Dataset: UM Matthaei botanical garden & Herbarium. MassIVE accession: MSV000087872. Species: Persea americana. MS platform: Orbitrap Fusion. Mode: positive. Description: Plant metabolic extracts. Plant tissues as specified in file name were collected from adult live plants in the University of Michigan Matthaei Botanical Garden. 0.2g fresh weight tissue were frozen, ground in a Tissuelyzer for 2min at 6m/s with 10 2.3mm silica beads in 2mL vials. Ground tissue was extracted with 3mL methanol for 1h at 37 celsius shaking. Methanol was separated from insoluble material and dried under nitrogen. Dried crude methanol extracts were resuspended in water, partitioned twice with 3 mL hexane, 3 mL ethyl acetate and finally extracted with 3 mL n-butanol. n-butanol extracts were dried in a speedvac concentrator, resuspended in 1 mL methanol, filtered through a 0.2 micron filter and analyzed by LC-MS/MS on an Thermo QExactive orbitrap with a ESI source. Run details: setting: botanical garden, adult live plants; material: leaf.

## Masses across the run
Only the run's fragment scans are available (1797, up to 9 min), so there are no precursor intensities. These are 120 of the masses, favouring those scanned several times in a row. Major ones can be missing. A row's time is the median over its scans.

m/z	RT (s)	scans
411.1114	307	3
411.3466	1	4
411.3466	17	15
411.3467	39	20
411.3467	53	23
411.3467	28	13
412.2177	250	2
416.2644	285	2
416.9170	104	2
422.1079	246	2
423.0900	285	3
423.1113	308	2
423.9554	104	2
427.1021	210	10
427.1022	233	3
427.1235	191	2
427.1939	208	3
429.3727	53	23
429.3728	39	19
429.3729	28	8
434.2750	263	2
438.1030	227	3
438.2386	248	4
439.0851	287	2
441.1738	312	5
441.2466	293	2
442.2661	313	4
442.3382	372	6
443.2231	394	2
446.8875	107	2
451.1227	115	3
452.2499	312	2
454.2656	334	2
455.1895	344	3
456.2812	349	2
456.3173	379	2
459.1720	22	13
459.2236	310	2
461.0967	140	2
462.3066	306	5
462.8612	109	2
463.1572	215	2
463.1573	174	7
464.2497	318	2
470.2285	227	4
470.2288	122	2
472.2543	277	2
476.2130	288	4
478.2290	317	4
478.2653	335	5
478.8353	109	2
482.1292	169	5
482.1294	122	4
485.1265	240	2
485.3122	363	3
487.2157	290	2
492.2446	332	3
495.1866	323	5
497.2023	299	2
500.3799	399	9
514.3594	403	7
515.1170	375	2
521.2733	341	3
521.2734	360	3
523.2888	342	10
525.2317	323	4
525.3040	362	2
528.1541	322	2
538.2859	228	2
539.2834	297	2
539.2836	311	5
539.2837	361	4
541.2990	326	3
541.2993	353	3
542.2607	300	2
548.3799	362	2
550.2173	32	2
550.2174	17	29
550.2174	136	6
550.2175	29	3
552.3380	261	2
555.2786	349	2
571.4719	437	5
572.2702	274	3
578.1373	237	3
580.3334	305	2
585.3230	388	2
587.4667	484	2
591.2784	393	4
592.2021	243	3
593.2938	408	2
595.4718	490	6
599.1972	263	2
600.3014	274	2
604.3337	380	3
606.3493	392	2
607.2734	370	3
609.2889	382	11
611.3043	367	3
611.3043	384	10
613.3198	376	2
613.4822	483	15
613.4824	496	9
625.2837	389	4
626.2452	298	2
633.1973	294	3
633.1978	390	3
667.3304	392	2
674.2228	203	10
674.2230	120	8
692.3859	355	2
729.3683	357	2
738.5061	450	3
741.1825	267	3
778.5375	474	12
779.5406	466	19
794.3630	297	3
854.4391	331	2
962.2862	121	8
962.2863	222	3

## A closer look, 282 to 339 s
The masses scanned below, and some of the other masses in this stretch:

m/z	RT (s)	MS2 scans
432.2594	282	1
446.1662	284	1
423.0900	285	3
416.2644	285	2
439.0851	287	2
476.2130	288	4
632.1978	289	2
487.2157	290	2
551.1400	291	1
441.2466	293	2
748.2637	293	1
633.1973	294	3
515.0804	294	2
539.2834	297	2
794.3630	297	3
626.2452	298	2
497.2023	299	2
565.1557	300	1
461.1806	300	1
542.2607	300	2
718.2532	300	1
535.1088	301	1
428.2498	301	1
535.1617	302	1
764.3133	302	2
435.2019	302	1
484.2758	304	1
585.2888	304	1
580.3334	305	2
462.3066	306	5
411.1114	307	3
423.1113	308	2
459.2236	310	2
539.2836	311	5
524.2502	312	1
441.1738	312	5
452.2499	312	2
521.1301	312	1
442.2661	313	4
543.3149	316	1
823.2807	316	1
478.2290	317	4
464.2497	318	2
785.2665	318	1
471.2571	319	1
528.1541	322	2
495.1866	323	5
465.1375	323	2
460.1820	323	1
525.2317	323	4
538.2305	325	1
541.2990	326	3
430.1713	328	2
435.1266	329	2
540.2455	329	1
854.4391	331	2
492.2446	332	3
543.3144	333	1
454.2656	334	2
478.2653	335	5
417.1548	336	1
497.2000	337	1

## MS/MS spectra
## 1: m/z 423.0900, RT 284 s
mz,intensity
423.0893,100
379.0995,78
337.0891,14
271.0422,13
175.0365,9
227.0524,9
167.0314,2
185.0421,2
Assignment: Likely formula C17H20O11 ([M+Na]+, ion C17H20NaO11+). Class: Organooxygen compounds.
Ranked candidates for C17H20O11 [M+Na]+:
COC(=O)c1ccccc1OC1OC(COC(=O)CC(=O)O)C(O)C(O)C1O (in silico), p=0.21
something else, p=0.79
Peaks:
175.0365 C8H8NaO3+
227.0524 C8H12NaO6+ (C9H8O5 lost)
271.0422 C9H12NaO8+ (C8H8O3 lost)
337.0891 C14H18NaO8+ (C3H2O3 lost)
379.0995 C16H20NaO9+ (CO2 lost)
423.0893 C17H20NaO11+ precursor

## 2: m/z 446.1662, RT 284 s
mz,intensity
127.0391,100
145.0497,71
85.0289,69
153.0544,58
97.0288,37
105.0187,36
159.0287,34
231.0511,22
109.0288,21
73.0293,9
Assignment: Likely formula C19H24O11 ([M+NH4]+, ion C19H28NO11+).
Ranked candidates for C19H24O11 [M+NH4]+:
C=CCc1cc(OC)c(O)c(OC2OC(COC(=O)CC(=O)O)C(O)C(O)C2O)c1 (in silico), p=0.11
something else, p=0.89
Peaks:
73.0293 C3H5O2+
85.0289 C4H5O2+
97.0288 C5H5O2+
105.0187 C3H5O4+
109.0288 C6H5O2+
127.0391 C6H7O3+
145.0497 C6H9O4+
153.0544 C8H9O3+
159.0287 C6H7O5+
231.0511 C9H11O7+

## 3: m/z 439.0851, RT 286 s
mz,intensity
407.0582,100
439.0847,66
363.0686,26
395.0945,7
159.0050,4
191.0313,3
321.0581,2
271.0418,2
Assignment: Likely formula C17H20O12 ([M+Na]+, ion C17H20NaO12+).
Ranked candidates for C17H20O12 [M+Na]+:
COC(=O)c1c(O)cccc1OC1OC(COC(=O)CC(=O)O)C(O)C(O)C1O (in silico), p=0.08
COC(=O)c1ccc(OC2OC(COC(=O)CC(=O)O)C(O)C(O)C2O)cc1O (in silico), p=0.03
something else, p=0.89
Peaks:
363.0686 C15H16NaO9+ (C2H4O3 lost)
395.0945 C16H20NaO10+ (CO2 lost)
407.0582 C16H16NaO11+ (CH4O lost)

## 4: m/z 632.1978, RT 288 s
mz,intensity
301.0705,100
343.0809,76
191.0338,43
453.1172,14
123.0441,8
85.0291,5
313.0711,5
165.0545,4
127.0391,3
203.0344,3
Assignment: [M+NH4]+ of C30H30O14; a weak lead is O=C1CC(c2ccc(OC3OC(CO)C(O)C(O)C3O)c(O)c2)c2c(O)cc3c(c2O1)CC(O)C(c1ccc(O)c(O)c1)O3 or something close to it.
Ranked candidates for C30H30O14 [M+NH4]+:
O=C1CC(c2ccc(OC3OC(CO)C(O)C(O)C3O)c(O)c2)c2c(O)cc3c(c2O1)CC(O)C(c1ccc(O)c(O)c1)O3, p=0.07
Cinchonain Id 7-glucoside, O=C1CC(c2ccc(O)c(O)c2)c2c(OC3OC(CO)C(O)C(O)C3O)cc3c(c2O1)CC(O)C(c1ccc(O)c(O)c1)O3, p=0.06
something else, p=0.87
Peaks:
85.0291 C4H5O2+
123.0441 C7H7O2+
191.0338 C10H7O4+
301.0705 C16H13O6+
313.0711 C17H13O6+
343.0809 C18H15O7+
453.1172 C24H21O9+ (C6H13NO5 lost)

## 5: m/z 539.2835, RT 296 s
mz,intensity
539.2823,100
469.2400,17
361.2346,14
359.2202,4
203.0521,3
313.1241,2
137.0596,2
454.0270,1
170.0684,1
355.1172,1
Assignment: Composition C26H44NaO10+; not identified further.
Peaks:
137.0596 C8H9O2+
203.0521 C6H12NaO6+
359.2202 C20H32NaO4+ (C6H12O6 lost)
361.2346 C20H34NaO4+ (C6H10O6 lost)
469.2400 C22H38NaO9+ (C4H6O lost)
539.2823 C26H44NaO10+ precursor

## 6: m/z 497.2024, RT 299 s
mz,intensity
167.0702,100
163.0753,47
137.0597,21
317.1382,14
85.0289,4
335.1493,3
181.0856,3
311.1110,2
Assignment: Likely formula C24H32O11 ([M+H]+, ion C24H33O11+).
Peaks:
85.0289 C4H5O2+
137.0597 C8H9O2+
163.0753 C10H11O2+
167.0702 C9H11O3+
317.1382 C18H21O5+ (C6H12O6 lost)

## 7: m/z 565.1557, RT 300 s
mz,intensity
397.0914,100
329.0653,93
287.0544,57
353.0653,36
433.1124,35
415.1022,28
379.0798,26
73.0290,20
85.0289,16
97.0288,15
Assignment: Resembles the [M+H]+ spectrum of Kaempferol-3-O-glucosyl(1-2)rhamnoside (CC1OC(Oc2c(-c3ccc(O)cc3)oc3cc(O)cc(O)c3c2=O)C(OC2OC(CO)C(O)C(O)C2O)C(O)C1O, m/z 595.1657); the precursor differs by -CH2O. 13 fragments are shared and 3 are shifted. Formula C26H28O14, [M+H]+. The scaffold is a hypothesis.
Peaks:
85.0289 C4H5O2+
97.0288 C5H5O2+
287.0544 C15H11O6+
329.0653 C17H13O7+
353.0653 C19H13O7+
397.0914 C21H17O8+ (C5H12O6 lost)
415.1022 C21H19O9+ (C5H10O5 lost)
433.1124 C21H21O10+ (C5H8O4 lost)

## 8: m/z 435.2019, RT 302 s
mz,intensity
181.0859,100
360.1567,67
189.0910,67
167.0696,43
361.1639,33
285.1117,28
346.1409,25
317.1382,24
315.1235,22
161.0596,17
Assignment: Likely formula C23H30O8 ([M+H]+, ion C23H31O8+).
Peaks:
161.0596 C10H9O2+
167.0696 C9H11O3+
181.0859 C10H13O3+
189.0910 C12H13O2+
285.1117 C17H17O4+ (C6H14O4 lost)
315.1235 C18H19O5+ (C5H12O3 lost)
317.1382 C18H21O5+ (C5H10O3 lost)
346.1409 C19H22O6+•
360.1567 C20H24O6+•
361.1639 C20H25O6+ (C3H6O2 lost)

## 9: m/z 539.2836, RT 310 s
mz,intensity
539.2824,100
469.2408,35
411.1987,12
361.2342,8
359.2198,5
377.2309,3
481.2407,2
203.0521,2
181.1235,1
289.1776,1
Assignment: Likely formula C26H44O10 ([M+Na]+, ion C26H44NaO10+).
Peaks:
203.0521 C6H12NaO6+
359.2198 C20H32NaO4+ (C6H12O6 lost)
361.2342 C20H34NaO4+ (C6H10O6 lost)
377.2309 C20H34NaO5+ (C6H10O5 lost)
411.1987 C19H32NaO8+ (C7H12O2 lost)
469.2408 C22H38NaO9+ (C4H6O lost)
481.2407 C23H38NaO9+ (C3H6O lost)
539.2824 C26H44NaO10+ precursor

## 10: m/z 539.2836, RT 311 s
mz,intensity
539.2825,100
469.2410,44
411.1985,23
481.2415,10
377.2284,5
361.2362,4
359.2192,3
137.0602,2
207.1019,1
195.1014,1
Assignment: Likely formula C26H44O10 ([M+Na]+, ion C26H44NaO10+).
Peaks:
137.0602 C8H9O2+
359.2192 C20H32NaO4+ (C6H12O6 lost)
411.1985 C19H32NaO8+ (C7H12O2 lost)
469.2410 C22H38NaO9+ (C4H6O lost)
539.2825 C26H44NaO10+ precursor

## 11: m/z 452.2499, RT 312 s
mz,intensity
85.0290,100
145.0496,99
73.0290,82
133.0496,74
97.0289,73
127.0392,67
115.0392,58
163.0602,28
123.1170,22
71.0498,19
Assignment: Likely formula C20H34O10 ([M+NH4]+, ion C20H38NO10+).
Peaks:
71.0498 C4H7O+
73.0290 C3H5O2+
85.0290 C4H5O2+
97.0289 C5H5O2+
115.0392 C5H7O3+
123.1170 C9H15+
127.0392 C6H7O3+
133.0496 C5H9O4+
145.0496 C6H9O4+
163.0602 C6H11O5+

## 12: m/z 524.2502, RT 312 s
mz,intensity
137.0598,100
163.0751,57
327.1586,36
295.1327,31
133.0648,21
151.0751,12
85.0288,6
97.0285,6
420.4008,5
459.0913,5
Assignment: Likely formula C26H34O10 ([M+NH4]+, ion C26H38NO10+).
Peaks:
85.0288 C4H5O2+
97.0285 C5H5O2+
133.0648 C9H9O+
137.0598 C8H9O2+
151.0751 C9H11O2+
163.0751 C10H11O2+
327.1586 C20H23O4+ (C6H15NO6 lost)

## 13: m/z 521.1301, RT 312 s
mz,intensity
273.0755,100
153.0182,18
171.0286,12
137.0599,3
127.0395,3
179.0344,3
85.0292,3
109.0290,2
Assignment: Composition C24H25O13+; not identified further.
Peaks:
153.0182 C7H5O4+
171.0286 C7H7O5+
273.0755 C15H13O5+

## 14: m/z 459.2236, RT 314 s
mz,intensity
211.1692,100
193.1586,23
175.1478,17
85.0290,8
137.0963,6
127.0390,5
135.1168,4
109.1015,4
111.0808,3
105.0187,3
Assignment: [M+H]+ of C22H34O10; a weak lead is CC1=CC(=O)CC(C)(C)C1CCC(C)OC1OC(COC(=O)CC(=O)O)C(O)C(O)C1O or something close to it.
Peaks:
85.0290 C4H5O2+
109.1015 C8H13+
127.0390 C6H7O3+
135.1168 C10H15+
137.0963 C9H13O+
175.1478 C13H19+
193.1586 C13H21O+
211.1692 C13H23O2+

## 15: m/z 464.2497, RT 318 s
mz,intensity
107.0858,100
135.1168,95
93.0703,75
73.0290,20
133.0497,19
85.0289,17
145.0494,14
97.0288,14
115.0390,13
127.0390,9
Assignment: [M+NH4]+ of C21H34O10: CC1(C)C2CC=C(COC3OC(COC4OCC(O)(CO)C4O)C(O)C(O)C3O)C1C2, or an isomer much like it.
Ranked candidates for C21H34O10 [M+NH4]+:
CC1(C)C2CC=C(COC3OC(COC4OC(CO)C(O)C4O)C(O)C(O)C3O)C1C2, p=0.09
CC1(C)C2CC=C(COC3OC(COC4OCC(O)(CO)C4O)C(O)C(O)C3O)C1C2, p=0.09
CC1(C)C2C=C(COC3OC(COC4OCC(O)(CO)C4O)C(O)C(O)C3O)CC1C2, p=0.08
CC1(C)C2CC=C(COC3OC(COC4OCC(O)C(O)C4O)C(O)C(O)C3O)C1C2, p=0.05
something else, p=0.69
Peaks:
73.0290 C3H5O2+
85.0289 C4H5O2+
93.0703 C7H9+
97.0288 C5H5O2+
107.0858 C8H11+
115.0390 C5H7O3+
127.0390 C6H7O3+
133.0497 C5H9O4+
135.1168 C10H15+
145.0494 C6H9O4+

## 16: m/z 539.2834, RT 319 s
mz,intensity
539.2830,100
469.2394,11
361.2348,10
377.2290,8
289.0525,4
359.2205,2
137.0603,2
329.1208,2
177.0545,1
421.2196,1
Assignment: Likely formula C26H44O10 ([M+Na]+, ion C26H44NaO10+).
Peaks:
137.0603 C8H9O2+
177.0545 C10H9O3+
289.0525 C9H14NaO9+
329.1208 C13H22NaO8+
359.2205 C20H32NaO4+ (C6H12O6 lost)
361.2348 C20H34NaO4+ (C6H10O6 lost)
377.2290 C20H34NaO5+ (C6H10O5 lost)
421.2196 C21H34NaO7+ (C5H10O3 lost)
469.2394 C22H38NaO9+ (C4H6O lost)
539.2830 C26H44NaO10+ precursor

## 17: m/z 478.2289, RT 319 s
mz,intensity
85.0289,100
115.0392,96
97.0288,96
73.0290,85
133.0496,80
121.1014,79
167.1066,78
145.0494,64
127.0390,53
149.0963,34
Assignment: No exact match. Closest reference: jasminoside R, CC1=C(C(=O)OC2OC(COC3OC(CO)C(O)C(O)C3O)C(O)C(O)C2O)C(C)(C)CC=C1 ([M+NH4]+ 508.2389), shifted by -30.0106 (-CH2O). (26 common, 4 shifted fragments) So [M+NH4]+ of C21H32O11. The scaffold is a hypothesis.
Peaks:
73.0290 C3H5O2+
85.0289 C4H5O2+
97.0288 C5H5O2+
115.0392 C5H7O3+
121.1014 C9H13+
127.0390 C6H7O3+
133.0496 C5H9O4+
145.0494 C6H9O4+
149.0963 C10H13O+
167.1066 C10H15O2+

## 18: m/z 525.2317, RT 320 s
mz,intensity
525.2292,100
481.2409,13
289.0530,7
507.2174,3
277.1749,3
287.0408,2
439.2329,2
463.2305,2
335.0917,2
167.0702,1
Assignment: Likely formula C24H38O11 ([M+Na]+, ion C24H38NaO11+). A better scan would help confirm this.
Peaks:
167.0702 C9H11O3+
287.0408 C11H11O9+
289.0530 C9H14NaO9+
439.2329 C23H35O8+ (CH3NaO3 lost)
463.2305 C23H36NaO8+ (CH2O3 lost)
481.2409 C23H38NaO9+ (CO2 lost)
525.2292 C24H38NaO11+ precursor

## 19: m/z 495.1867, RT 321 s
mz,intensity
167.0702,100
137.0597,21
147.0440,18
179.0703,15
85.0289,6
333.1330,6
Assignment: Composition C24H31O11+; not identified further.
Peaks:
85.0289 C4H5O2+
137.0597 C8H9O2+
147.0440 C9H7O2+
167.0702 C9H11O3+
179.0703 C10H11O3+
333.1330 C18H21O6+ (C6H10O5 lost)

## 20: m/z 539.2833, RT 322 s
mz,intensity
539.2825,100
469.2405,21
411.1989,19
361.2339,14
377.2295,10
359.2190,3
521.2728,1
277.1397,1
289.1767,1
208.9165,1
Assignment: Likely formula C26H44O10 ([M+Na]+, ion C26H44NaO10+).
Peaks:
289.1767 C16H26NaO3+
359.2190 C20H32NaO4+ (C6H12O6 lost)
361.2339 C20H34NaO4+ (C6H10O6 lost)
377.2295 C20H34NaO5+ (C6H10O5 lost)
411.1989 C19H32NaO8+ (C7H12O2 lost)
469.2405 C22H38NaO9+ (C4H6O lost)
521.2728 C26H42NaO9+ (H2O lost)
539.2825 C26H44NaO10+ precursor

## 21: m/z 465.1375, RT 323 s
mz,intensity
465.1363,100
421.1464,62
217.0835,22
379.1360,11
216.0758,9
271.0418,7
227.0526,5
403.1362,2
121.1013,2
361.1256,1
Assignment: Likely formula C20H26O11 ([M+Na]+, ion C20H26NaO11+).
Ranked candidates for C20H26O11 [M+Na]+:
CC=Cc1cc(OC)c(OC2OC(COC(=O)CC(=O)O)C(O)C(O)C2O)c(OC)c1 (in silico), p=0.18
something else, p=0.82
Peaks:
216.0758 C11H13NaO3+•
217.0835 C11H14NaO3+
227.0526 C8H12NaO6+
271.0418 C9H12NaO8+ (C11H14O3 lost)
379.1360 C17H24NaO8+ (C3H2O3 lost)
421.1464 C19H26NaO9+ (CO2 lost)
465.1363 C20H26NaO11+ precursor

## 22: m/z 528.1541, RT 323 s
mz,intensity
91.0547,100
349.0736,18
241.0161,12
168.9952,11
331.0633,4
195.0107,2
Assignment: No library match. Ranked ion formulas (unconfirmed): C23H30NO11S+, score 0.76. If C23H30NO11S+: assigned product ions: 349.0736 C17H17O6S+, 331.0633 C17H15O5S+, 241.0161 C10H9O5S+, 168.9952 C7H5O3S+, 91.0547 C7H7+.

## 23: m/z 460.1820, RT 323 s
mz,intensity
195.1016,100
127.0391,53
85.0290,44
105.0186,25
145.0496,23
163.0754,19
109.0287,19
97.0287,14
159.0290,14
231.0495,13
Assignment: Elutes with scan 21, and together they fit one molecule, C20H26O11, as [M+Na]+ there and [M+NH4]+ here. So this ion is probably C20H30NO11+.
Ranked candidates for C20H26O11 [M+NH4]+:
C=CCc1cc(OC)c(OC2OC(COC(=O)CC(=O)O)C(O)C(O)C2O)c(OC)c1 (in silico), p=0.11
something else, p=0.89
Peaks:
85.0290 C4H5O2+
97.0287 C5H5O2+
105.0186 C3H5O4+
109.0287 C6H5O2+
127.0391 C6H7O3+
145.0496 C6H9O4+
159.0290 C6H7O5+
163.0754 C10H11O2+
195.1016 C11H15O3+
231.0495 C9H11O7+

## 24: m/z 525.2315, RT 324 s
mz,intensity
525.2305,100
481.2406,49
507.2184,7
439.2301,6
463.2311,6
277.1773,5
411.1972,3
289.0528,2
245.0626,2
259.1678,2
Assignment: Likely formula C24H38O11 ([M+Na]+, ion C24H38NaO11+).
Peaks:
245.0626 C8H14NaO7+
277.1773 C15H26NaO3+
289.0528 C9H14NaO9+
439.2301 C21H36NaO8+ (C3H2O3 lost)
463.2311 C23H36NaO8+ (CH2O3 lost)
481.2406 C23H38NaO9+ (CO2 lost)
507.2184 C24H36NaO10+ (H2O lost)
525.2305 C24H38NaO11+ precursor

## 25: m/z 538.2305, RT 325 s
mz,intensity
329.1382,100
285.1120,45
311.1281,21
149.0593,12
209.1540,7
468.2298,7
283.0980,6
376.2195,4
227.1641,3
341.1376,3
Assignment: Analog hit: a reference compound | COc1ccc(C2Oc3c(OC)cc(CCCO)cc3C2COC2OC(CO)C(O)C(O)C2O)cc1OC | [M+NH4]+ | delta -16.0313 | -CH4. (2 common, 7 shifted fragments) Ion C26H36NO11+, neutral C26H32O11. The formula is firmer than the structure.
Peaks:
149.0593 C9H9O2+
285.1120 C17H17O4+
311.1281 C19H19O4+
329.1382 C19H21O5+
341.1376 C20H21O5+ (C6H15NO6 lost)

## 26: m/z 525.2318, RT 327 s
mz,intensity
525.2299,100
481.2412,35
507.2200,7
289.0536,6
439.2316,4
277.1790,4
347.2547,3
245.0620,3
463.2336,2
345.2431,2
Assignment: Likely formula C24H38O11 ([M+Na]+, ion C24H38NaO11+).
Peaks:
277.1790 C17H25O3+
289.0536 C9H14NaO9+
345.2431 C22H33O3+ (C2H5NaO8 lost)
347.2547 C20H36NaO3+ (C4H2O8 lost)
439.2316 C21H36NaO8+ (C3H2O3 lost)
481.2412 C23H38NaO9+ (CO2 lost)
507.2200 C24H36NaO10+ (H2O lost)
525.2299 C24H38NaO11+ precursor

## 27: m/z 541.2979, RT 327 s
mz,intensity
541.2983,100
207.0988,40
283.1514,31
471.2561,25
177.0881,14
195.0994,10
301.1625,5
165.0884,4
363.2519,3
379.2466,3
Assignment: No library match. Ranked ion formulas (unconfirmed): C26H46NaO10+, score 0.56. If right, neutral C26H46O10, [M+Na]+. If C26H46NaO10+: assigned ions: 471.2561 C22H40NaO9+, 301.1625 C13H26NaO6+, 283.1514 C13H24NaO5+, 207.0988 C10H16NaO3+, 195.0994 C9H16NaO3+, 177.0881 C9H14NaO2+, 165.0884 C8H14NaO2+.

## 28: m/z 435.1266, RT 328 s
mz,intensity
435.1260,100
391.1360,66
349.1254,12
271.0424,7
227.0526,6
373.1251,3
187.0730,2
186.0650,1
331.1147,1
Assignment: Likely formula C19H24O10 ([M+Na]+, ion C19H24NaO10+).
Ranked candidates for C19H24O10 [M+Na]+:
C=CCc1ccc(OC2OC(COC(=O)CC(=O)O)C(O)C(O)C2O)c(OC)c1, p=0.45
something else, p=0.55
Peaks:
227.0526 C8H12NaO6+
271.0424 C9H12NaO8+ (C10H12O2 lost)
349.1254 C16H22NaO7+ (C3H2O3 lost)
373.1251 C18H22NaO7+ (CH2O3 lost)
391.1360 C18H24NaO8+ (CO2 lost)
435.1260 C19H24NaO10+ precursor

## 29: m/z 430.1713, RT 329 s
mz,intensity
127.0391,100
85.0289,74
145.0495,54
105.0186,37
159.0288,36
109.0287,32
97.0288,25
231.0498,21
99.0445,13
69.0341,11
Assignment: Elutes with scan 28, and together they fit one molecule, C19H24O10, as [M+Na]+ there and [M+NH4]+ here. [M+NH4]+ of C19H24O10; a weak lead is C=CCc1ccc(OC2OC(COC(=O)CC(=O)O)C(O)C(O)C2O)c(OC)c1 or something close to it.
Ranked candidates for C19H24O10 [M+NH4]+:
C=CCc1ccc(OC2OC(COC(=O)CC(=O)O)C(O)C(O)C2O)c(OC)c1, p=0.26
something else, p=0.74
Peaks:
69.0341 C4H5O+
85.0289 C4H5O2+
97.0288 C5H5O2+
99.0445 C5H7O2+
105.0186 C3H5O4+
109.0287 C6H5O2+
127.0391 C6H7O3+
145.0495 C6H9O4+
159.0288 C6H7O5+
231.0498 C9H11O7+ (C10H17NO3 lost)

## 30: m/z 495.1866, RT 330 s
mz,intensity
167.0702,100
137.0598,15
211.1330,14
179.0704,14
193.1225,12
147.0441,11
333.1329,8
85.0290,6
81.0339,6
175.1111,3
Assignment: Likely formula C24H30O11 ([M+H]+, ion C24H31O11+).
Peaks:
81.0339 C5H5O+
85.0290 C4H5O2+
137.0598 C8H9O2+
147.0441 C9H7O2+
167.0702 C9H11O3+
179.0704 C10H11O3+
193.1225 C12H17O2+
211.1330 C12H19O3+
333.1329 C18H21O6+ (C6H10O5 lost)

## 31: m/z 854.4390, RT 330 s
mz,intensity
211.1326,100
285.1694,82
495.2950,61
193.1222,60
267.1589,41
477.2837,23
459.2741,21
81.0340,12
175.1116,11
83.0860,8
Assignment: Ion formula probably C39H68NO19+.
Peaks:
81.0340 C5H5O+
83.0860 C6H11+
175.1116 C12H15O+
193.1222 C12H17O2+
211.1326 C12H19O3+
267.1589 C15H23O4+
285.1694 C15H25O5+
459.2741 C27H39O6+
477.2837 C27H41O7+
495.2950 C27H43O8+

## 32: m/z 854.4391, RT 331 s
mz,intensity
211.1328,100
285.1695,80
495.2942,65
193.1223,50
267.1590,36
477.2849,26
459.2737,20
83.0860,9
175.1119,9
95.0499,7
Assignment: Ion formula probably C39H68NO19+.
Peaks:
83.0860 C6H11+
95.0499 C6H7O+
175.1119 C12H15O+
193.1223 C12H17O2+
211.1328 C12H19O3+
267.1590 C15H23O4+
285.1695 C15H25O5+
459.2737 C27H39O6+
477.2849 C27H41O7+
495.2942 C27H43O8+

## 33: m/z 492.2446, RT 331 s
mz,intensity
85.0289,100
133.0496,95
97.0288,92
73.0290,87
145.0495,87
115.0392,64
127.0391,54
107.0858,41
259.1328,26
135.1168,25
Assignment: Likely formula C22H34O11 ([M+NH4]+, ion C22H38NO11+).
Peaks:
73.0290 C3H5O2+
85.0289 C4H5O2+
97.0288 C5H5O2+
107.0858 C8H11+
115.0392 C5H7O3+
127.0391 C6H7O3+
133.0496 C5H9O4+
135.1168 C10H15+
145.0495 C6H9O4+
259.1328 C16H19O3+

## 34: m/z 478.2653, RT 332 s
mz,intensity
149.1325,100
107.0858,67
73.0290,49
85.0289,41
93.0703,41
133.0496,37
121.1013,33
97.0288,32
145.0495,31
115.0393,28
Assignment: Level 3: related to the [M+NH4]+ ion of [(1S,5R)-6,6-Dimethylbicyclo[3.1.1]hept-2-en-2-yl]methyl 6-O-alpha-L-arabinopyranosyl-beta-D-glucopyranoside, CC1(C)C2CC=C(COC3OC(COC4OCC(O)C(O)C4O)C(O)C(O)C3O)C1C2, with +CH2 (+14.0157 Da). (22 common, 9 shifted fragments) So [M+NH4]+ of C22H36O10. Likely change: one more CH2 (methylated form or homolog). Treat the relationship as a lead only.
Peaks:
73.0290 C3H5O2+
85.0289 C4H5O2+
93.0703 C7H9+
97.0288 C5H5O2+
107.0858 C8H11+
115.0393 C5H7O3+
121.1013 C9H13+
133.0496 C5H9O4+
145.0495 C6H9O4+
149.1325 C11H17+

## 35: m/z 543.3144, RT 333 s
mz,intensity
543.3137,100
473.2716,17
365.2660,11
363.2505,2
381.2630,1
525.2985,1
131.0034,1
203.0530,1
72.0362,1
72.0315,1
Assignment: Ion formula probably C26H48NaO10+. This ion alone may not settle the call.
Peaks:
363.2505 C20H36NaO4+ (C6H12O6 lost)
365.2660 C20H38NaO4+ (C6H10O6 lost)
473.2716 C22H42NaO9+ (C4H6O lost)
543.3137 C26H48NaO10+ precursor

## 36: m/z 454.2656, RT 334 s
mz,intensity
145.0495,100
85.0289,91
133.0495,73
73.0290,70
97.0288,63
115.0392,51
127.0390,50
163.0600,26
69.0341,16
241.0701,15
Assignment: Likely formula C20H36O10 ([M+NH4]+, ion C20H40NO10+).
Peaks:
69.0341 C4H5O+
73.0290 C3H5O2+
85.0289 C4H5O2+
97.0288 C5H5O2+
115.0392 C5H7O3+
127.0390 C6H7O3+
133.0495 C5H9O4+
145.0495 C6H9O4+
163.0600 C6H11O5+
241.0701 C11H13O6+

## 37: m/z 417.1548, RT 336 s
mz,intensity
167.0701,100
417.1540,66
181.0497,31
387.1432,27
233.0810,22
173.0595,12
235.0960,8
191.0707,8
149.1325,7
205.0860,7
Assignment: [M+H-H2O]+ of C22H26O9; best candidate, uncertain: Ciwujiatone, COc1cc(C(=O)C2COC(c3cc(OC)c(O)c(OC)c3)C2CO)cc(OC)c1O.
Ranked candidates for C22H26O9 [M+H-H2O]+:
Ciwujiatone, COc1cc(C(=O)C2COC(c3cc(OC)c(O)c(OC)c3)C2CO)cc(OC)c1O, p=0.56
COc1cc(C2OCC3C2COC3(O)c2cc(OC)c(O)c(OC)c2)cc(OC)c1O (in silico), p=0.03
something else, p=0.41
Peaks:
149.1325 C11H17+
167.0701 C9H11O3+
173.0595 C11H9O2+
181.0497 C9H9O4+
191.0707 C11H11O3+
205.0860 C12H13O3+
233.0810 C13H13O4+ (C9H12O4 lost)
235.0960 C13H15O4+ (C9H10O4 lost)
387.1432 C21H23O7+ (CH2O lost)
417.1540 C22H25O8+ precursor

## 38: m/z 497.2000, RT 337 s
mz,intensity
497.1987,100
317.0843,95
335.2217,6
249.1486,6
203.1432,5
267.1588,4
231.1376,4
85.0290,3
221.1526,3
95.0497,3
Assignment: Comes out with scan 33, and the two masses fit one molecule, C22H34O11, as [M+NH4]+ there and [M+Na]+ here. So this ion is probably C22H34NaO11+.
Peaks:
203.1432 C14H19O+
249.1486 C15H21O3+
267.1588 C15H23O4+
317.0843 C11H18NaO9+ (C11H16O2 lost)
335.2217 C20H31O4+ (C2H3NaO7 lost)
497.1987 C22H34NaO11+ precursor

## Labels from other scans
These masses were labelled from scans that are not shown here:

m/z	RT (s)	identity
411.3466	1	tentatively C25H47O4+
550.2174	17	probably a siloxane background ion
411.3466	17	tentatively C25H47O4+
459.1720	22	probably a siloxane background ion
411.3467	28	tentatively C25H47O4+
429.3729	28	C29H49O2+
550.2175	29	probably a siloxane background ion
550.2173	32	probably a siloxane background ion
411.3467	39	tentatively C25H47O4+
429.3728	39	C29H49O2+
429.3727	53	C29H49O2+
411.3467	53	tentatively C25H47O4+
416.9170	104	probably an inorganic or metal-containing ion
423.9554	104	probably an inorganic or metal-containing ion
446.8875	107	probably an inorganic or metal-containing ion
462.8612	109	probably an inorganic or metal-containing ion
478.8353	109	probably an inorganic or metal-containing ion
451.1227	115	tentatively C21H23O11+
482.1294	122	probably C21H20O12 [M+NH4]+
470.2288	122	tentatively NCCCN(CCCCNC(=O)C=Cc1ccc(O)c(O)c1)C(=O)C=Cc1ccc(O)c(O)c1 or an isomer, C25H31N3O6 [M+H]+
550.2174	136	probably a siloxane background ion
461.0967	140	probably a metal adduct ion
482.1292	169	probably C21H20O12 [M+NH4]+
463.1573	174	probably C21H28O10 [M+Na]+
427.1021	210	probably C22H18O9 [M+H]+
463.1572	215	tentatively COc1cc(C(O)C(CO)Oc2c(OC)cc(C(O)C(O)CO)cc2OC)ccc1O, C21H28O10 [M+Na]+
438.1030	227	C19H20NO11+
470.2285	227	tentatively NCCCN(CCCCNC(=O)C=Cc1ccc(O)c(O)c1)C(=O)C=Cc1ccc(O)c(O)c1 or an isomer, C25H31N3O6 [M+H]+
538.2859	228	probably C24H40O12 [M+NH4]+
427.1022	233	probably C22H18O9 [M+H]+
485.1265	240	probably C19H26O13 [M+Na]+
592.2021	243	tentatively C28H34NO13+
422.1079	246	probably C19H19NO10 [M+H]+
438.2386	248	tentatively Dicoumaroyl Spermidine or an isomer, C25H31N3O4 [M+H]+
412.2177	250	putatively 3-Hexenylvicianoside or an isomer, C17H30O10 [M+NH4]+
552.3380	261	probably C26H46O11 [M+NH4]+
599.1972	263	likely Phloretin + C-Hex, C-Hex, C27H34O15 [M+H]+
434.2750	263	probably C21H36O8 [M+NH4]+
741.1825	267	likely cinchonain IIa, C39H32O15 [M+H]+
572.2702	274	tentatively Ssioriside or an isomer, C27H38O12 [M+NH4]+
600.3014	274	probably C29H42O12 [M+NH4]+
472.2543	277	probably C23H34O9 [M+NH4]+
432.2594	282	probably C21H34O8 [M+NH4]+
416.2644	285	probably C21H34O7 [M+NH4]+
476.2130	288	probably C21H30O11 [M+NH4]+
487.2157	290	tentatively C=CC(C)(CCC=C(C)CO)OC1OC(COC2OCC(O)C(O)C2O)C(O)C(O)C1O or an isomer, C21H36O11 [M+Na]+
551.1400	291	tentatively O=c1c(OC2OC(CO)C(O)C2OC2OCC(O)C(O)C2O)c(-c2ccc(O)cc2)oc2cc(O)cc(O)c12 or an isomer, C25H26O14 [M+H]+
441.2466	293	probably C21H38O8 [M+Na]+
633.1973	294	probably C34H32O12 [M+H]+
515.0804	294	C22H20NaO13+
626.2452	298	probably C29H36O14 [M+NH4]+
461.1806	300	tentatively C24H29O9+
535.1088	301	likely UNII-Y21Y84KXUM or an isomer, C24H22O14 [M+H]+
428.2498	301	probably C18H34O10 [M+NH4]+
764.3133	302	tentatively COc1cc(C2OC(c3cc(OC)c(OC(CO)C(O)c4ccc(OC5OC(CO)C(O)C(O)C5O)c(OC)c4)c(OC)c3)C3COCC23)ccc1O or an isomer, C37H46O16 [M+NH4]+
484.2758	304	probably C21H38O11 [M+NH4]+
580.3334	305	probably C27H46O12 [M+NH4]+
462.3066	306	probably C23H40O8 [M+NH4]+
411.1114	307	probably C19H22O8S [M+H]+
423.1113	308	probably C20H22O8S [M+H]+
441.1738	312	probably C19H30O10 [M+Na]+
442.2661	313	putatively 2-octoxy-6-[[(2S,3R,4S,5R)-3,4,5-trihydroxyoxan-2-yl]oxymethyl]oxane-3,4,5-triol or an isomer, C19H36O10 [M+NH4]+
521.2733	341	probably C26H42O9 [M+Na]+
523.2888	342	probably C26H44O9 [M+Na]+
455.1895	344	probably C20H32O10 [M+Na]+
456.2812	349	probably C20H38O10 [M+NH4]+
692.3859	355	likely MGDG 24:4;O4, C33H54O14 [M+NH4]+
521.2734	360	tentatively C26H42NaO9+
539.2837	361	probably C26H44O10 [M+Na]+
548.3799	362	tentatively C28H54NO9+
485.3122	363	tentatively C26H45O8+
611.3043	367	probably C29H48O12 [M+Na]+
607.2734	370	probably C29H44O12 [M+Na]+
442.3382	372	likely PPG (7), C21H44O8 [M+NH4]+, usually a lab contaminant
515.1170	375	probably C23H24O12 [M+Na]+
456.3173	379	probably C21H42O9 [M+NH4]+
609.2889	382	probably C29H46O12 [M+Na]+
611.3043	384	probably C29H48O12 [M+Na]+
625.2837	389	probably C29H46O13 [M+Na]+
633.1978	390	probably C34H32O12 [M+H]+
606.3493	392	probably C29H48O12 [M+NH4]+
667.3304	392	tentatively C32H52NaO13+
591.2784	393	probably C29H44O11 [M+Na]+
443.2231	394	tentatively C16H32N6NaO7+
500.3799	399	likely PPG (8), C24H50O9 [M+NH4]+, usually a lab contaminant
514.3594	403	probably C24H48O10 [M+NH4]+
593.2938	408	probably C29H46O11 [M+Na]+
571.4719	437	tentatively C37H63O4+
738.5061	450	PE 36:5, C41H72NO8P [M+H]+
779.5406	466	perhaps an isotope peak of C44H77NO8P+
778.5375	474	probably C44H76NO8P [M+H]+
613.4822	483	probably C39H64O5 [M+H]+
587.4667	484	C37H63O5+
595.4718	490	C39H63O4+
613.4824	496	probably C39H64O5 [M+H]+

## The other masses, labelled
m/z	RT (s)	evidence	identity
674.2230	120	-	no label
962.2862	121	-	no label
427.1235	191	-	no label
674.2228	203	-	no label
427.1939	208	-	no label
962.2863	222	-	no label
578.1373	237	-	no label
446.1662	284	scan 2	probably C19H24O11 [M+NH4]+
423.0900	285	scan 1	probably C17H20O11 [M+Na]+
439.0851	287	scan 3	probably C17H20O12 [M+Na]+
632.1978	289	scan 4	tentatively O=C1CC(c2ccc(OC3OC(CO)C(O)C(O)C3O)c(O)c2)c2c(O)cc3c(c2O1)CC(O)C(c1ccc(O)c(O)c1)O3 or an isomer, C30H30O14 [M+NH4]+
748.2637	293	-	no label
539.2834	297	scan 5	C26H44NaO10+
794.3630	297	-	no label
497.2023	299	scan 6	probably C24H32O11 [M+H]+
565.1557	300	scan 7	probably C26H28O14 [M+H]+
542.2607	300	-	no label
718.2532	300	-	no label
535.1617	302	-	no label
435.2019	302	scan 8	probably C23H30O8 [M+H]+
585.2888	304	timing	probably [M+Na]+ of the molecule that gives 580.3334 (C27H46O12)
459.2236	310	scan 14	tentatively CC1=CC(=O)CC(C)(C)C1CCC(C)OC1OC(COC(=O)CC(=O)O)C(O)C(O)C1O or an isomer, C22H34O10 [M+H]+
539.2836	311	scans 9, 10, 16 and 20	probably C26H44O10 [M+Na]+
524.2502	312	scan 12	probably C26H34O10 [M+NH4]+
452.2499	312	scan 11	probably C20H34O10 [M+NH4]+
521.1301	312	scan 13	C24H25O13+
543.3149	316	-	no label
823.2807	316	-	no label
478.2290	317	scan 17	probably C21H32O11 [M+NH4]+
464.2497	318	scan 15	CC1(C)C2CC=C(COC3OC(COC4OCC(O)(CO)C4O)C(O)C(O)C3O)C1C2 or an isomer, C21H34O10 [M+NH4]+
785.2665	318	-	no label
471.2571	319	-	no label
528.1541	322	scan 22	no label
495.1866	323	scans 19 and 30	probably C24H30O11 [M+H]+
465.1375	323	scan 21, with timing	probably [M+Na]+ of the molecule that gives 460.1820 (C20H26O11)
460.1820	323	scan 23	probably C20H26O11 [M+NH4]+
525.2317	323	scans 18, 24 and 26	probably C24H38O11 [M+Na]+
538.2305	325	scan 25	probably C26H32O11 [M+NH4]+
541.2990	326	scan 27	no label
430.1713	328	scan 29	tentatively C=CCc1ccc(OC2OC(COC(=O)CC(=O)O)C(O)C(O)C2O)c(OC)c1 or an isomer, C19H24O10 [M+NH4]+
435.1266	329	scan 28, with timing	probably [M+Na]+ of the molecule that gives 430.1713 (C19H24O10)
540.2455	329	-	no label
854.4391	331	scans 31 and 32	tentatively C39H68NO19+
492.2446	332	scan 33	probably C22H34O11 [M+NH4]+
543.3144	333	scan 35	tentatively C26H48NaO10+
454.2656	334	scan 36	probably C20H36O10 [M+NH4]+
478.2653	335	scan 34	probably C22H36O10 [M+NH4]+
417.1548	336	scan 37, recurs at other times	tentatively Ciwujiatone, C22H26O9 [M+H-H2O]+ (perhaps background, or a peak's tail)
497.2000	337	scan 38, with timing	probably [M+Na]+ of the molecule that gives 492.2446 (C22H34O11)
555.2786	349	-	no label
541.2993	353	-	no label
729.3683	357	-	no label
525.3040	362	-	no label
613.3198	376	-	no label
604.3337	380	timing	probably [M+NH4]+ of the molecule that gives 609.2889 (C29H46O12)
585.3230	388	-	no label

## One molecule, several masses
- At 305 s, 2 masses probably come from one molecule, C27H46O12: 580.3334 [M+NH4]+ and 585.2888 [M+Na]+.
- At 323 s, 2 masses probably come from one molecule, C20H26O11: 460.1820 [M+NH4]+ and 465.1375 [M+Na]+.
- At 328 s, 2 masses probably come from one molecule, tentatively C=CCc1ccc(OC2OC(COC(=O)CC(=O)O)C(O)C(O)C2O)c(OC)c1 or an isomer (C19H24O10): 430.1713 [M+NH4]+ and 435.1266 [M+Na]+.
- At 332 s, 2 masses probably come from one molecule, C22H34O11: 492.2446 [M+NH4]+ and 497.2000 [M+Na]+.
- At 382 s, 2 masses probably come from one molecule, C29H46O12: 609.2889 [M+Na]+ and 604.3337 [M+NH4]+.